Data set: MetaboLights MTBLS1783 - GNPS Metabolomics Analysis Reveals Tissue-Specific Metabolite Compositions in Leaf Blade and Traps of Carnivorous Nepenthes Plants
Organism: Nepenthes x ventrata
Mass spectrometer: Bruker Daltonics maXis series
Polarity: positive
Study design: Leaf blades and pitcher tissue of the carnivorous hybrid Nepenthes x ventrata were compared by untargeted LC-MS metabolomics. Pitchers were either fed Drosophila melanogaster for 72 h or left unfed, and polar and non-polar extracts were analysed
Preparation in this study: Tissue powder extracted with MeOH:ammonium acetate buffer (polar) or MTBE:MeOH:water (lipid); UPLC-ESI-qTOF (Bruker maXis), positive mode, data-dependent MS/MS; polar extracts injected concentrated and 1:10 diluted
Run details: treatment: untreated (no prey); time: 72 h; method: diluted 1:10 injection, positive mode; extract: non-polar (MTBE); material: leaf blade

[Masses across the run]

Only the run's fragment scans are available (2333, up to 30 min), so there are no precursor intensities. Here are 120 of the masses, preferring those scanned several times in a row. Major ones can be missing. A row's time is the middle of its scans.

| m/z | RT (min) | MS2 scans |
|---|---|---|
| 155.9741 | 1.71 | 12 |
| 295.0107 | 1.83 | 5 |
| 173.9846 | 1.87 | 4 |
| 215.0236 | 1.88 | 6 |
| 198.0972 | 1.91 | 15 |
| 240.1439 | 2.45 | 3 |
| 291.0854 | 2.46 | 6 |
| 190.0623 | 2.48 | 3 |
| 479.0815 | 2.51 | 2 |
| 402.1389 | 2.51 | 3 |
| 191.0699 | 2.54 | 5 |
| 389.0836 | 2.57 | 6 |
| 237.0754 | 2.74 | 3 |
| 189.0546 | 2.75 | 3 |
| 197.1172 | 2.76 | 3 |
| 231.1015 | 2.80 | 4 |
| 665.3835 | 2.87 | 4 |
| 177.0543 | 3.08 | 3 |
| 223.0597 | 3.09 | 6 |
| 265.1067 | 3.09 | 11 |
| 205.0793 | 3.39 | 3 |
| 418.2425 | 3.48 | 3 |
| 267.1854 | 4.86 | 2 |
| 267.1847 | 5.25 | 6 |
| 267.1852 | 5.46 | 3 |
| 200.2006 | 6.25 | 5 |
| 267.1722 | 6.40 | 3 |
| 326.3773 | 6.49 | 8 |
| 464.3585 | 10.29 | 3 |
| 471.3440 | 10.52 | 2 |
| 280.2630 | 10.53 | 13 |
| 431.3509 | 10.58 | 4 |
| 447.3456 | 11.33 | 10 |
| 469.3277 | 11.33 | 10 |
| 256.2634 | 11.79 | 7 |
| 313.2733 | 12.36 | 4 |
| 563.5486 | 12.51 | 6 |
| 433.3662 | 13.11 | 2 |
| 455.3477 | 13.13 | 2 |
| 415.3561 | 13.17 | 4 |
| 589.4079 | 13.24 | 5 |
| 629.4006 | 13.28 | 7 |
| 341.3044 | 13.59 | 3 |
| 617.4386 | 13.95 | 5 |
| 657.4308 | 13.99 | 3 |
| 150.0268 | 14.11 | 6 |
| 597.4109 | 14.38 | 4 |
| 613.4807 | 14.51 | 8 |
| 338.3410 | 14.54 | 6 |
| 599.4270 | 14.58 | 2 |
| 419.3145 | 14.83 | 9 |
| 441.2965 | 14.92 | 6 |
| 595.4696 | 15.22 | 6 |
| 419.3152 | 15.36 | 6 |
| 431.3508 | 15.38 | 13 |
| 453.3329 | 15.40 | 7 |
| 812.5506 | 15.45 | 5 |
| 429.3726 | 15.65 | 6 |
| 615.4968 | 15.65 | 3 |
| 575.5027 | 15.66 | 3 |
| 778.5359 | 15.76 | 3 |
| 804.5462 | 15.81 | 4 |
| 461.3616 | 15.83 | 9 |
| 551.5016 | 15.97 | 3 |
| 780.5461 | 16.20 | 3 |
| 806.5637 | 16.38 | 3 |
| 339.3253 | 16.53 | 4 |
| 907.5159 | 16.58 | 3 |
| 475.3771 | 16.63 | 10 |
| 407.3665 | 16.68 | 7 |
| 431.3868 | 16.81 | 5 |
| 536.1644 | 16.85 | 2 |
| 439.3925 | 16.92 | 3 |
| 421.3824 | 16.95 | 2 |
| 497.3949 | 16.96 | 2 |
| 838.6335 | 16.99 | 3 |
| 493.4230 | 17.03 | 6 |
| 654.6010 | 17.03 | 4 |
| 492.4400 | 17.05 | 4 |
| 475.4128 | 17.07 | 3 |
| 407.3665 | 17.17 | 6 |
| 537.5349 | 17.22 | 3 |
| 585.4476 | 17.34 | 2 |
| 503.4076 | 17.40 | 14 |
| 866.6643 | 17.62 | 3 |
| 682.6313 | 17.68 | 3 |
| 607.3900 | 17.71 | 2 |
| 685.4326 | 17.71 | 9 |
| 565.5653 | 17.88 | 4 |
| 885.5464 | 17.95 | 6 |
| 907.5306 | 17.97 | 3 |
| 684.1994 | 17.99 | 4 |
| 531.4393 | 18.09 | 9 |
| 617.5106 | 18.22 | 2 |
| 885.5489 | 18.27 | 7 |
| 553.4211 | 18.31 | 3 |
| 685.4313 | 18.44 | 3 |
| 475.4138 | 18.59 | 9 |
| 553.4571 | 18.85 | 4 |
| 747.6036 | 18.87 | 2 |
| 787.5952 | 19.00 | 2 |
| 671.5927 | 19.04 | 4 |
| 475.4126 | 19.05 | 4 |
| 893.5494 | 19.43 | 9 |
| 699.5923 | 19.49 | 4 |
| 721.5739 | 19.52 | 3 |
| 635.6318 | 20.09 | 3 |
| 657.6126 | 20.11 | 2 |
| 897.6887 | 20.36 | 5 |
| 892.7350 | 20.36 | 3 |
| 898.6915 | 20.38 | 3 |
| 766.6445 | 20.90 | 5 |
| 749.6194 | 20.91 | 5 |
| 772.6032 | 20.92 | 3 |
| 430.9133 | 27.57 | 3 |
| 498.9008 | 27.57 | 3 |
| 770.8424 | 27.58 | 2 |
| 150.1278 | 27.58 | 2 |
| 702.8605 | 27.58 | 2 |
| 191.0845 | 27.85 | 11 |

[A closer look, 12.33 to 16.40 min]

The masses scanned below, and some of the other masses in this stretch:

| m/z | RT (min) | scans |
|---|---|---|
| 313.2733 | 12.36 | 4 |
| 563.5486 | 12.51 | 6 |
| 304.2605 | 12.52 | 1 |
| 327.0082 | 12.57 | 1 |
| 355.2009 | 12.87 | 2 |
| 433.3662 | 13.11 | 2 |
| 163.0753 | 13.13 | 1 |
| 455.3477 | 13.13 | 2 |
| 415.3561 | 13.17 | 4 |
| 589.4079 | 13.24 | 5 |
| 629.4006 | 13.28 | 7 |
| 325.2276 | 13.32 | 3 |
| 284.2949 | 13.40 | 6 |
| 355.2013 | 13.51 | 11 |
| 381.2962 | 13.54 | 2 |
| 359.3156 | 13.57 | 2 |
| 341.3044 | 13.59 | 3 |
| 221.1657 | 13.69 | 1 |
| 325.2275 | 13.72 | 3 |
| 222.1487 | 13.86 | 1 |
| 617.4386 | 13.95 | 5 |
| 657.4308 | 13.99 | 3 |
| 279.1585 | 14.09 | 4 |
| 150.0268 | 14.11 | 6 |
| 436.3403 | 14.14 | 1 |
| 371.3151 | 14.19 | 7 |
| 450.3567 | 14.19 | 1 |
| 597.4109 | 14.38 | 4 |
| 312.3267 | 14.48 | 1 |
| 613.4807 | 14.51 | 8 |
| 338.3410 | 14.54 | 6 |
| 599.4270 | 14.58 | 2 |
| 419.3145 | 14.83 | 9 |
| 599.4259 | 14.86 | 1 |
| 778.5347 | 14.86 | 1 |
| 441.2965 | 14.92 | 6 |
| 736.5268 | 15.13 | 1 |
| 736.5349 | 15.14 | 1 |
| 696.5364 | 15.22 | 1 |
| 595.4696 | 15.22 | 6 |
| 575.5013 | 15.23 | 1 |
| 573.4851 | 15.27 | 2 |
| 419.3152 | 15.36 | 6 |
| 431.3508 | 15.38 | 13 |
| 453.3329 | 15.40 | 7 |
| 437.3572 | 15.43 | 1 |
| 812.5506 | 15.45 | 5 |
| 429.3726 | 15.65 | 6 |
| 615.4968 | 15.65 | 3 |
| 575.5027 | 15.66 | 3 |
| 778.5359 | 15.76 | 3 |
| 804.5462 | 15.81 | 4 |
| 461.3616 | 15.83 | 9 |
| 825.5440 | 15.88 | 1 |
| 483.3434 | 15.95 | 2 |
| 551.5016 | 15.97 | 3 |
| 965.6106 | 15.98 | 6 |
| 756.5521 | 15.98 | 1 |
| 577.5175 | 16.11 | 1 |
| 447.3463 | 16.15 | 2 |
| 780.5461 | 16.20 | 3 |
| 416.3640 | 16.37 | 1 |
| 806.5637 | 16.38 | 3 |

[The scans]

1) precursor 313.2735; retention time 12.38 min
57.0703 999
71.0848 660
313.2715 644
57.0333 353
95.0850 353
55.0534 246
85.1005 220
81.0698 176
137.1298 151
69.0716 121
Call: Likely the lipid MG 16:0 (C19H38O4, [M+H-H2O]+). Estimated probability 0.86.
Fragment ions:
m/z 313.2715 C19H37O3+ precursor
m/z 95.0850 C7H11+
m/z 85.1005 C6H13+
m/z 81.0698 C6H9+
m/z 71.0848 C5H11+
m/z 57.0703 C4H9+
m/z 57.0333 C3H5O+
m/z 55.0534 C4H7+

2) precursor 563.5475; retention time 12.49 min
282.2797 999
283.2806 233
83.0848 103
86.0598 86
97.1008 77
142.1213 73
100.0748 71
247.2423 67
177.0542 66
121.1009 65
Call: Ion formula C36H71N2O2+; adduct and structure open. Estimated probability 1.00. Likely class: Fatty Acyls.
Fragment ions:
m/z 282.2797 C18H36NO+
m/z 247.2423 C18H31+
m/z 121.1009 C9H13+
m/z 100.0748 C5H10NO+
m/z 97.1008 C7H13+
m/z 86.0598 C4H8NO+
m/z 83.0848 C6H11+

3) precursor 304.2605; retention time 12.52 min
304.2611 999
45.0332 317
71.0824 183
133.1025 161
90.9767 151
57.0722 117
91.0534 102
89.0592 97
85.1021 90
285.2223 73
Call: Tentative composition C18H35NNaO+. This ion alone may not settle the call.

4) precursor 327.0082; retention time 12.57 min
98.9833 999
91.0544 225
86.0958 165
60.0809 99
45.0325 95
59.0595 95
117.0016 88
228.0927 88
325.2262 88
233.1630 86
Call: By mass alone: 91.0544 C7H7+, 86.0958 C5H12N+, 60.0809 C3H10N+, 59.0595 C2H7N2+, 45.0325 C2H5O+. Often a marker: 91.0544 (benzyl or tropylium), 86.0958 (leucine or isoleucine immonium); isomers are possible. Ranked ion formulas (unconfirmed): C7H16KN2O6S2+, score 0.14. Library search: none.

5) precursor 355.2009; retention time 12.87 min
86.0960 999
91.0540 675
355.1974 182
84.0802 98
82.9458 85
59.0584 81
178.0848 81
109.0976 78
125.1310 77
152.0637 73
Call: Ion formula C21H27N2O3+; adduct and structure open. A better scan would help confirm this. Estimated probability 0.91.
Fragment ions:
m/z 355.1974 C21H27N2O3+ precursor
m/z 178.0848 C10H12NO2+ (loss of C11H15NO)
m/z 91.0540 C7H7+
m/z 86.0960 C5H12N+
m/z 84.0802 C5H10N+

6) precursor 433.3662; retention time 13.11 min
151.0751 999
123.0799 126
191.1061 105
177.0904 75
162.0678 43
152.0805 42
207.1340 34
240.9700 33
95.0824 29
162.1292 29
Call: Ion C28H49O3+, likely [M+H]+ of C28H48O3; structure open. Estimated probability 0.91. Likely class: Prenol lipids.
Fragment ions:
m/z 191.1061 C12H15O2+
m/z 177.0904 C11H13O2+
m/z 151.0751 C9H11O2+
m/z 123.0799 C8H11O+

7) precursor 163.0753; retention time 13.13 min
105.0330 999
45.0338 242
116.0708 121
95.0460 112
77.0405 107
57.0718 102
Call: Ion C10H11O2+, likely [M+H]+ of C10H10O2; structure open. Estimated probability 0.96.
Possible structures for C10H10O2 [M+H]+ (probability):
Benzoylacetone, CC(=O)CC(=O)c1ccccc1 44%
1-(7-methoxycyclohepta-1,3,4,6-tetraen-1-yl)ethanone, COC1=CC=C=CC=C1C(C)=O 13%
Allyl benzoate, C=CCOC(=O)c1ccccc1 11%
something else 32%
Fragment ions:
m/z 105.0330 C7H5O+ (loss of C3H6O)
m/z 45.0338 C2H5O+ (loss of C8H6O)

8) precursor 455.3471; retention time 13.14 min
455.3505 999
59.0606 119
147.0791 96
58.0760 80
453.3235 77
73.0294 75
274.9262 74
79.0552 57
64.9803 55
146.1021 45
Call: Appears at about the same time as scan 6, and together they fit one molecule, C28H48O3, as [M+H]+ there and [M+Na]+ here. That would make the ion C28H48NaO3+.

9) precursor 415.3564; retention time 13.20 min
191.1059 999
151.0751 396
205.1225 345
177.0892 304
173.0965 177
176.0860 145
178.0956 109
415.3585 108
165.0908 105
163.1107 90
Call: Tentative composition C28H47O2+. Estimated probability 0.55.
Possible structures for C28H46O2 [M+H]+ (probability):
CC(=CCC1=CC(=O)C(C)=C(C)C1=O)CCCC(C)CCCC(C)CCCC(C)C 9%
CC(C)=CCCC(C)CCCC(C)CCCC1(C)CCc2cc(O)c(C)c(C)c2O1 8%
something else 83%
Fragment ions:
m/z 415.3585 C28H47O2+ precursor
m/z 205.1225 C13H17O2+
m/z 191.1059 C12H15O2+
m/z 173.0965 C12H13O+
m/z 165.0908 C10H13O2+
m/z 163.1107 C11H15O+
m/z 151.0751 C9H11O2+

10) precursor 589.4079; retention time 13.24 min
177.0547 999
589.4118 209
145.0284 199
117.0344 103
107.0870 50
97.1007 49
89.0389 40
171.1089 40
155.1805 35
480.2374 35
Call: Ion C35H57O7+, likely [M+H]+ of C35H56O7; structure open. Estimated probability 0.70.
Possible structures for C35H56O7 [M+H]+ (probability):
COc1cc(C=CC(=O)OCC2COC(=O)CCCCCCCCCCCCCCCCCCCCCO2)ccc1O 40%
something else 60%
Fragment ions:
m/z 589.4118 C35H57O7+ precursor
m/z 177.0547 C10H9O3+
m/z 145.0284 C9H5O2+
m/z 117.0344 C8H5O+
m/z 97.1007 C7H13+
m/z 89.0389 C7H5+

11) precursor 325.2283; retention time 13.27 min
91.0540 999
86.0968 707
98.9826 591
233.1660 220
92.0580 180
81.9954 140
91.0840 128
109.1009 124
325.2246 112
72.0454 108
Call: Likely Denatonium, CC[N+](CC)(CC(=O)Nc1c(C)cccc1C)Cc1ccccc1 (C21H29N2O, [M]+). Estimated probability 0.84. Likely class: Carboxylic acids and derivatives.
Possible structures for C21H29N2O [M]+ (probability):
Denatonium, CC[N+](CC)(CC(=O)Nc1c(C)cccc1C)Cc1ccccc1 84%
something else 16%
Fragment ions:
m/z 325.2246 C21H29N2O+ precursor
m/z 233.1660 C14H21N2O+ (loss of C7H8)
m/z 109.1009 C8H13+
m/z 91.0540 C7H7+ benzyl/tropylium
m/z 86.0968 C5H12N+
m/z 72.0454 C3H6NO+

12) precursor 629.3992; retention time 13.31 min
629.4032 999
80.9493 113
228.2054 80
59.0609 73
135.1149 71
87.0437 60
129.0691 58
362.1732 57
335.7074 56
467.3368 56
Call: By mass alone: 87.0437 C4H7O2+, 59.0609 C2H7N2+. Formula: undetermined. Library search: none.

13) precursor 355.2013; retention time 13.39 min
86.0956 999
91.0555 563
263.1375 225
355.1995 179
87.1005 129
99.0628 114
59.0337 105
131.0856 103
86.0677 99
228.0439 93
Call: Tentative composition C21H27N2O3+. Estimated probability 0.86.
Fragment ions:
m/z 355.1995 C21H27N2O3+ precursor
m/z 263.1375 C14H19N2O3+ (loss of C7H8)
m/z 131.0856 C10H11+
m/z 86.0956 C5H12N+

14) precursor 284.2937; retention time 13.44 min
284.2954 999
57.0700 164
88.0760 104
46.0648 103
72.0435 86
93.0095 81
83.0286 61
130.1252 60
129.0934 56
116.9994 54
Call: Ion C18H38NO+, likely [M+H]+ of C18H37NO; structure open.

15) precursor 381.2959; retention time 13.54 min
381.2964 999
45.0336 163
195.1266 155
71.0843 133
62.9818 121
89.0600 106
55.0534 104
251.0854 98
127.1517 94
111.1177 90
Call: Ion formula C21H42NaO4+; adduct and structure open. This ion alone may not settle the call.

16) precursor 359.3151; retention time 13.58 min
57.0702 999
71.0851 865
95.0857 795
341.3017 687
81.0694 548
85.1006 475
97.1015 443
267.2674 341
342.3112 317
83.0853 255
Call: Ion C21H43O4+, likely [M+H]+ of C21H42O4; structure open. Estimated probability 0.94.
Fragment ions:
m/z 267.2674 C18H35O+ (loss of C3H8O3)
m/z 97.1015 C7H13+
m/z 95.0857 C7H11+
m/z 85.1006 C6H13+
m/z 83.0853 C6H11+
m/z 81.0694 C6H9+
m/z 71.0851 C5H11+
m/z 57.0702 C4H9+

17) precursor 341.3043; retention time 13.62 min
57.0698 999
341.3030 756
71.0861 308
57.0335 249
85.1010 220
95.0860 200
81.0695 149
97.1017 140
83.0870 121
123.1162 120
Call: Comes out with scan 16, and together they fit one molecule, C21H42O4, as [M+H]+ there and [M+H-H2O]+ here. Without that clue: By mass alone: 123.1162 C9H15+, 97.1017 C7H13+, 95.0860 C7H11+, 85.1010 C6H13+, 81.0695 C6H9+, 71.0861 C5H11+, 57.0698 C4H9+, 57.0335 C3H5O+. Formula: undetermined. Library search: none.

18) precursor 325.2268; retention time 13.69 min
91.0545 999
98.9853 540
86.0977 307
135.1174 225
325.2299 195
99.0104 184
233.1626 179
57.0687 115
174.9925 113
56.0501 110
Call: Ion formula C21H29N2O+; adduct and structure open.

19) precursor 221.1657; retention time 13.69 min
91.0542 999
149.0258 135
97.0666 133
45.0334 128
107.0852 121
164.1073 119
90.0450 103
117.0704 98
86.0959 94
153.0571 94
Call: Tentative composition C13H21N2O+. A better scan would help confirm this. Estimated probability 0.85.
Fragment ions:
m/z 164.1073 C10H14NO+ (loss of C3H7N)
m/z 117.0704 C9H9+ (loss of C4H12N2O)
m/z 107.0852 C8H11+ (loss of C5H10N2O)
m/z 91.0542 C7H7+ (loss of C6H14N2O)
m/z 86.0959 C5H12N+ (loss of C8H9NO)
m/z 45.0334 C2H5O+ (loss of C11H16N2)

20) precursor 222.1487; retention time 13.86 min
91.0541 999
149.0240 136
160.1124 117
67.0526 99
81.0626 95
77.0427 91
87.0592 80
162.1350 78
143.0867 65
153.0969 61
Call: Ion formula C13H20NO2+; adduct and structure open. Estimated probability 0.97.
Fragment ions:
m/z 160.1124 C11H14N+ (loss of C2H6O2)
m/z 91.0541 C7H7+ (loss of C6H13NO2)

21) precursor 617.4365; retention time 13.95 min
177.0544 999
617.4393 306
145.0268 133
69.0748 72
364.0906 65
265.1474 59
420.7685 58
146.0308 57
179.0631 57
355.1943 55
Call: Ion C37H61O7+, likely [M+H]+ of C37H60O7; structure open. A better scan would help confirm this. Estimated probability 0.74.
Possible structures for C37H60O7 [M+H]+ (probability):
COc1cc(C=CC(=O)OCC2COC(=O)CCCCCCCCCCCCCCCCCCCCCCCO2)ccc1O 15%
something else 85%
Fragment ions:
m/z 617.4393 C37H61O7+ precursor
m/z 177.0544 C10H9O3+

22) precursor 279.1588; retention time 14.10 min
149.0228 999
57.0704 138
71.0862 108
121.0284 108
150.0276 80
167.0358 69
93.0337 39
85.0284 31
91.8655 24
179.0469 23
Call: Ion C16H23O4+, likely [M+H]+ of C16H22O4; structure open. Estimated probability 0.98. Likely class: Benzene and substituted derivatives.
Fragment ions:
m/z 149.0228 C8H5O3+ (loss of C8H18O)
m/z 121.0284 C7H5O2+ (loss of C9H18O2)
m/z 71.0862 C5H11+
m/z 57.0704 C4H9+

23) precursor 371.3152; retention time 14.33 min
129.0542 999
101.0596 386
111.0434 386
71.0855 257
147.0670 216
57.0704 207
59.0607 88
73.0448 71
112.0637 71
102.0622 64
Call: Formula C22H42O4, ion [M+H]+. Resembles Di(2-ethylhexyl) adipate (CCCCC(CC)COC(=O)CCCCC(=O)OCC(CC)CCCC) but not peak for peak; possibly an isomer. Belongs to Lipids and lipid-like molecules > Fatty Acyls.
Fragment ions:
m/z 129.0542 C6H9O3+
m/z 111.0434 C6H7O2+
m/z 101.0596 C5H9O2+
m/z 71.0855 C5H11+
m/z 57.0704 C4H9+

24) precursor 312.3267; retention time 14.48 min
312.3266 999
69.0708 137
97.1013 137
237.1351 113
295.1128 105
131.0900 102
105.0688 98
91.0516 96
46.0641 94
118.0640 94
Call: Tentative composition C20H42NO+. A better scan would help confirm this.

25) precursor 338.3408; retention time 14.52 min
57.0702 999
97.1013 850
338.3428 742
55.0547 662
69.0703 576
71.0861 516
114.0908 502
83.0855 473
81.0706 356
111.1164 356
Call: Lipid FA 22:1 amide (C22H43NO, [M+H]+); chains and positions are not fixed. Estimated probability 0.92.
Fragment ions:
m/z 338.3428 C22H44NO+ precursor
m/z 114.0908 C6H12NO+
m/z 111.1164 C8H15+
m/z 97.1013 C7H13+
m/z 83.0855 C6H11+
m/z 81.0706 C6H9+
m/z 71.0861 C5H11+
m/z 69.0703 C5H9+
m/z 57.0702 C4H9+
m/z 55.0547 C4H7+

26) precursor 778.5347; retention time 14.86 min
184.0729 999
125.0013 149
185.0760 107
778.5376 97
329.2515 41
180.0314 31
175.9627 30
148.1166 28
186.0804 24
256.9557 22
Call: Fragments are those of a phosphatidylcholine. Mass fits PC 36:6, C44H76NO8P, as [M+H]+. Sum composition; the individual chains are not resolved.
Fragment ions:
m/z 778.5376 C44H77NO8P+ precursor
m/z 184.0729 C5H15NO4P+

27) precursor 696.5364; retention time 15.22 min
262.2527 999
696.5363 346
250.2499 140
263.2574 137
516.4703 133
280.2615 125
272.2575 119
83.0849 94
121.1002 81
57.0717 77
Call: Ion C40H74NO8+, likely [M+H]+ of C40H73NO8; structure open. Estimated probability 0.91. Likely class: Sphingolipids.
Fragment ions:
m/z 696.5363 C40H74NO8+ precursor
m/z 280.2615 C18H34NO+
m/z 272.2575 C16H34NO2+
m/z 262.2527 C18H32N+
m/z 121.1002 C9H13+
m/z 83.0849 C6H11+

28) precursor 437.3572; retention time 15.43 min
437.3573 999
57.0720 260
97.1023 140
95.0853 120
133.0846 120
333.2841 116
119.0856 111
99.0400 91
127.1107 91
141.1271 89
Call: By mass alone: 119.0856 C9H11+, 95.0853 C7H11+. Formula: undetermined. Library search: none.

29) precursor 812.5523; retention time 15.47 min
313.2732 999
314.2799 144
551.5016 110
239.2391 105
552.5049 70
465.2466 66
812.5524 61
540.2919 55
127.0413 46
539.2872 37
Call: Lipid: SQDG 16:0_16:0 (C41H78O12S, [M+NH4]+).
Fragment ions:
m/z 812.5524 C41H82NO12S+ precursor
m/z 551.5016 C35H67O4+
m/z 313.2732 C19H37O3+

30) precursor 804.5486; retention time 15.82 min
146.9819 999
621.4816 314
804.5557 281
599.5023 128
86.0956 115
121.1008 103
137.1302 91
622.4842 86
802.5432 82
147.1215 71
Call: Ion C44H80NNaO8P+, likely [M+Na]+ of C44H80NO8P; structure open. Estimated probability 0.93. Likely class: Glycerophospholipids.
Fragment ions:
m/z 804.5557 C44H80NNaO8P+ precursor
m/z 146.9819 C2H5NaO4P+
m/z 121.1008 C9H13+
m/z 86.0956 C5H12N+

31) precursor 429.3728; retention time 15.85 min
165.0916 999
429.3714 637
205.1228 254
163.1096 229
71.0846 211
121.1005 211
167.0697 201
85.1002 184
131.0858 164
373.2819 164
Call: Ion formula C29H49O2+; adduct and structure open. Estimated probability 0.96.
Fragment ions:
m/z 429.3714 C29H49O2+ precursor
m/z 205.1228 C13H17O2+
m/z 165.0916 C10H13O2+
m/z 131.0858 C10H11+
m/z 121.1005 C9H13+
m/z 85.1002 C6H13+
m/z 71.0846 C5H11+

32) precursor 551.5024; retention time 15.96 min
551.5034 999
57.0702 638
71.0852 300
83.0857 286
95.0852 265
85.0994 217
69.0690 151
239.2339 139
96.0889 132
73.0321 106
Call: Ion formula C35H67O4+; adduct and structure open. Estimated probability 0.92.
Fragment ions:
m/z 551.5034 C35H67O4+ precursor
m/z 95.0852 C7H11+
m/z 83.0857 C6H11+
m/z 71.0852 C5H11+
m/z 69.0690 C5H9+
m/z 57.0702 C4H9+

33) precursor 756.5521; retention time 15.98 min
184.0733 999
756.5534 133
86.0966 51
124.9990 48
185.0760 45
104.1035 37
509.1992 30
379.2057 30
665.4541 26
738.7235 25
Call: Level 3: PC 34:3 | C42H78NO8P | [M+H]+. Sum composition; the individual chains are not resolved.
Fragment ions:
m/z 756.5534 C42H79NO8P+ precursor
m/z 184.0733 C5H15NO4P+
m/z 124.9990 C2H6O4P+
m/z 86.0966 C5H12N+

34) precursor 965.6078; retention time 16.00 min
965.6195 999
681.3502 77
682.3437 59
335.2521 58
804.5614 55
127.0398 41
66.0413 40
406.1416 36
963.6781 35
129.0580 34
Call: Tentative composition C53H90O13P+.

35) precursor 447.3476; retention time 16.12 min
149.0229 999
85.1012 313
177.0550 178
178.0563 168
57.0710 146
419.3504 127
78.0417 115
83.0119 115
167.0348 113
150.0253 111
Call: Ion formula C28H47O4+; adduct and structure open. Estimated probability 0.91. Likely class: Benzene and substituted derivatives.
Fragment ions:
m/z 419.3504 C27H47O3+ (loss of CO)
m/z 177.0550 C10H9O3+
m/z 167.0348 C8H7O4+
m/z 149.0229 C8H5O3+
m/z 85.1012 C6H13+
m/z 83.0119 C4H3O2+
m/z 57.0710 C4H9+

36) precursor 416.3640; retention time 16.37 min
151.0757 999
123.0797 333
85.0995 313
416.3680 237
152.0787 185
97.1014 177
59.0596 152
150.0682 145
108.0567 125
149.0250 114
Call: By mass alone: 97.1014 C7H13+, 59.0596 C2H7N2+. Formula: undetermined. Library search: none.

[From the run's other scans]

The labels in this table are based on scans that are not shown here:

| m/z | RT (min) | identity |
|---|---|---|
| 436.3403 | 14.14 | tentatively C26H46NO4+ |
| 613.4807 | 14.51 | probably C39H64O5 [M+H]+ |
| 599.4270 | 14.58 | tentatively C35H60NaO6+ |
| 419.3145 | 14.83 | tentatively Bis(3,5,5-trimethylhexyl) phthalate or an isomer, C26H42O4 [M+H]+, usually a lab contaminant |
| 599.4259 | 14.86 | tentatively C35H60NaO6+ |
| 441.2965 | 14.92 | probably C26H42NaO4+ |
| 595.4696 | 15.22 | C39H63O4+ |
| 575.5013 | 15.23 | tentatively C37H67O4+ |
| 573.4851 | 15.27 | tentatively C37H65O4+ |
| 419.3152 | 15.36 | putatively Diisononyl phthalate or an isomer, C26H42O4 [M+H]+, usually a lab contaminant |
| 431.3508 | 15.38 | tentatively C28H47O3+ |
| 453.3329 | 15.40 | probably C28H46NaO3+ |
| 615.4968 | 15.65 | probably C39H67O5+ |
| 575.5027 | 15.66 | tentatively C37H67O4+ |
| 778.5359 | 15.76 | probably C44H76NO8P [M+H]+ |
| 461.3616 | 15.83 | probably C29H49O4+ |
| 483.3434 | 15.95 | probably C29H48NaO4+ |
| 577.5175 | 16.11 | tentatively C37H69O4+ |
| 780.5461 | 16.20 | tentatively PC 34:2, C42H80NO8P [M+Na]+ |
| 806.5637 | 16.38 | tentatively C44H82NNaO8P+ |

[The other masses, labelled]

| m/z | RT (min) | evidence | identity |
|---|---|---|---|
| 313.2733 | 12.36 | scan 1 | likely MG 16:0, C19H38O4 [M+H-H2O]+ |
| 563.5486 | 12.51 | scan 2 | C36H71N2O2+ |
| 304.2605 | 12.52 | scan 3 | tentatively C18H35NNaO+ |
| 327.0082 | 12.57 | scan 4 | unknown |
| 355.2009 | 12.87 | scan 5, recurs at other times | probably C21H27N2O3+ (perhaps background, or a peak's tail) |
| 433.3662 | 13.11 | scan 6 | probably C28H48O3 [M+H]+ |
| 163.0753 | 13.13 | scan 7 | probably C10H10O2 [M+H]+ |
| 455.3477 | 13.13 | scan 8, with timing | probably [M+Na]+ of the molecule that gives 433.3662 (C28H48O3) |
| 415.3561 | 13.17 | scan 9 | tentatively C28H47O2+ |
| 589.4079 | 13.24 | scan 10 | probably C35H56O7 [M+H]+ |
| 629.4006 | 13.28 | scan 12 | unknown |
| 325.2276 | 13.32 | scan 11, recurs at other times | likely Denatonium, C21H29N2O [M]+, usually a lab contaminant (perhaps background, or a peak's tail) |
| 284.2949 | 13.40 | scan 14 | probably C18H37NO [M+H]+ |
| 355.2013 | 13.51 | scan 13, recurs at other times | tentatively C21H27N2O3+ (perhaps background, or a peak's tail) |
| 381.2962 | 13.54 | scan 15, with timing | probably [M+Na]+ of the molecule that gives 359.3156 (C21H42O4) |
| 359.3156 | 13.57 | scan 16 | probably C21H42O4 [M+H]+ |
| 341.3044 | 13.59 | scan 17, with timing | probably [M+H-H2O]+ of the molecule that gives 359.3156 (C21H42O4) |
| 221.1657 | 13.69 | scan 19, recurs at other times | tentatively C13H21N2O+ (perhaps background, or a peak's tail) |
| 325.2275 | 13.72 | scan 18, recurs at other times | probably C21H29N2O+ (perhaps background, or a peak's tail) |
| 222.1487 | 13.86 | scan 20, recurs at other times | C13H20NO2+ (perhaps background, or a peak's tail) |
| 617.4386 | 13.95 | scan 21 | probably C37H60O7 [M+H]+ |
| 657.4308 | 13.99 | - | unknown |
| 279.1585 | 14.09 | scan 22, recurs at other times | probably C16H22O4 [M+H]+ (perhaps background, or a peak's tail) |
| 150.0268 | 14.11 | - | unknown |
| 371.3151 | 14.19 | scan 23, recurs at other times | tentatively Di(2-ethylhexyl) adipate or an isomer, C22H42O4 [M+H]+, usually a lab contaminant (perhaps background, or a peak's tail) |
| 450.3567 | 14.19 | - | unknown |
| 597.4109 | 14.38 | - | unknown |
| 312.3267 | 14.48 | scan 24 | tentatively C20H42NO+ |
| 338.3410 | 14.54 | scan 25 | FA 22:1 amide, C22H43NO [M+H]+, usually a lab contaminant |
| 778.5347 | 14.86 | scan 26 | PC 36:6, C44H76NO8P [M+H]+ |
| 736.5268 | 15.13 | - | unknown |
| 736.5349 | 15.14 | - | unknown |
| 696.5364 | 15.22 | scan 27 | probably C40H73NO8 [M+H]+ |
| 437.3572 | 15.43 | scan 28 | unknown |
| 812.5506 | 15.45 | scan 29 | SQDG 16:0_16:0, C41H78O12S [M+NH4]+ |
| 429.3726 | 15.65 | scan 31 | C29H49O2+ |
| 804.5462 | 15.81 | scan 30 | probably C44H80NO8P [M+Na]+ |
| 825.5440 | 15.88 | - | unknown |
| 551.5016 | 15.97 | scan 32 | C35H67O4+ |
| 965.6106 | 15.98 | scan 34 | tentatively C53H90O13P+ |
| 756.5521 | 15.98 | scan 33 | PC 34:3, C42H78NO8P [M+H]+ |
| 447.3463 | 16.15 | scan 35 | C28H47O4+ |
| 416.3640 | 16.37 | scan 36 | unknown |

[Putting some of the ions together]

- At 13.11 min, 2 masses probably come from one molecule, C28H48O3: 433.3662 [M+H]+ and 455.3477 [M+Na]+.
- At 13.57 min, 3 masses probably come from one molecule, C21H42O4: 359.3156 [M+H]+, 381.2962 [M+Na]+ and 341.3044 [M+H-H2O]+.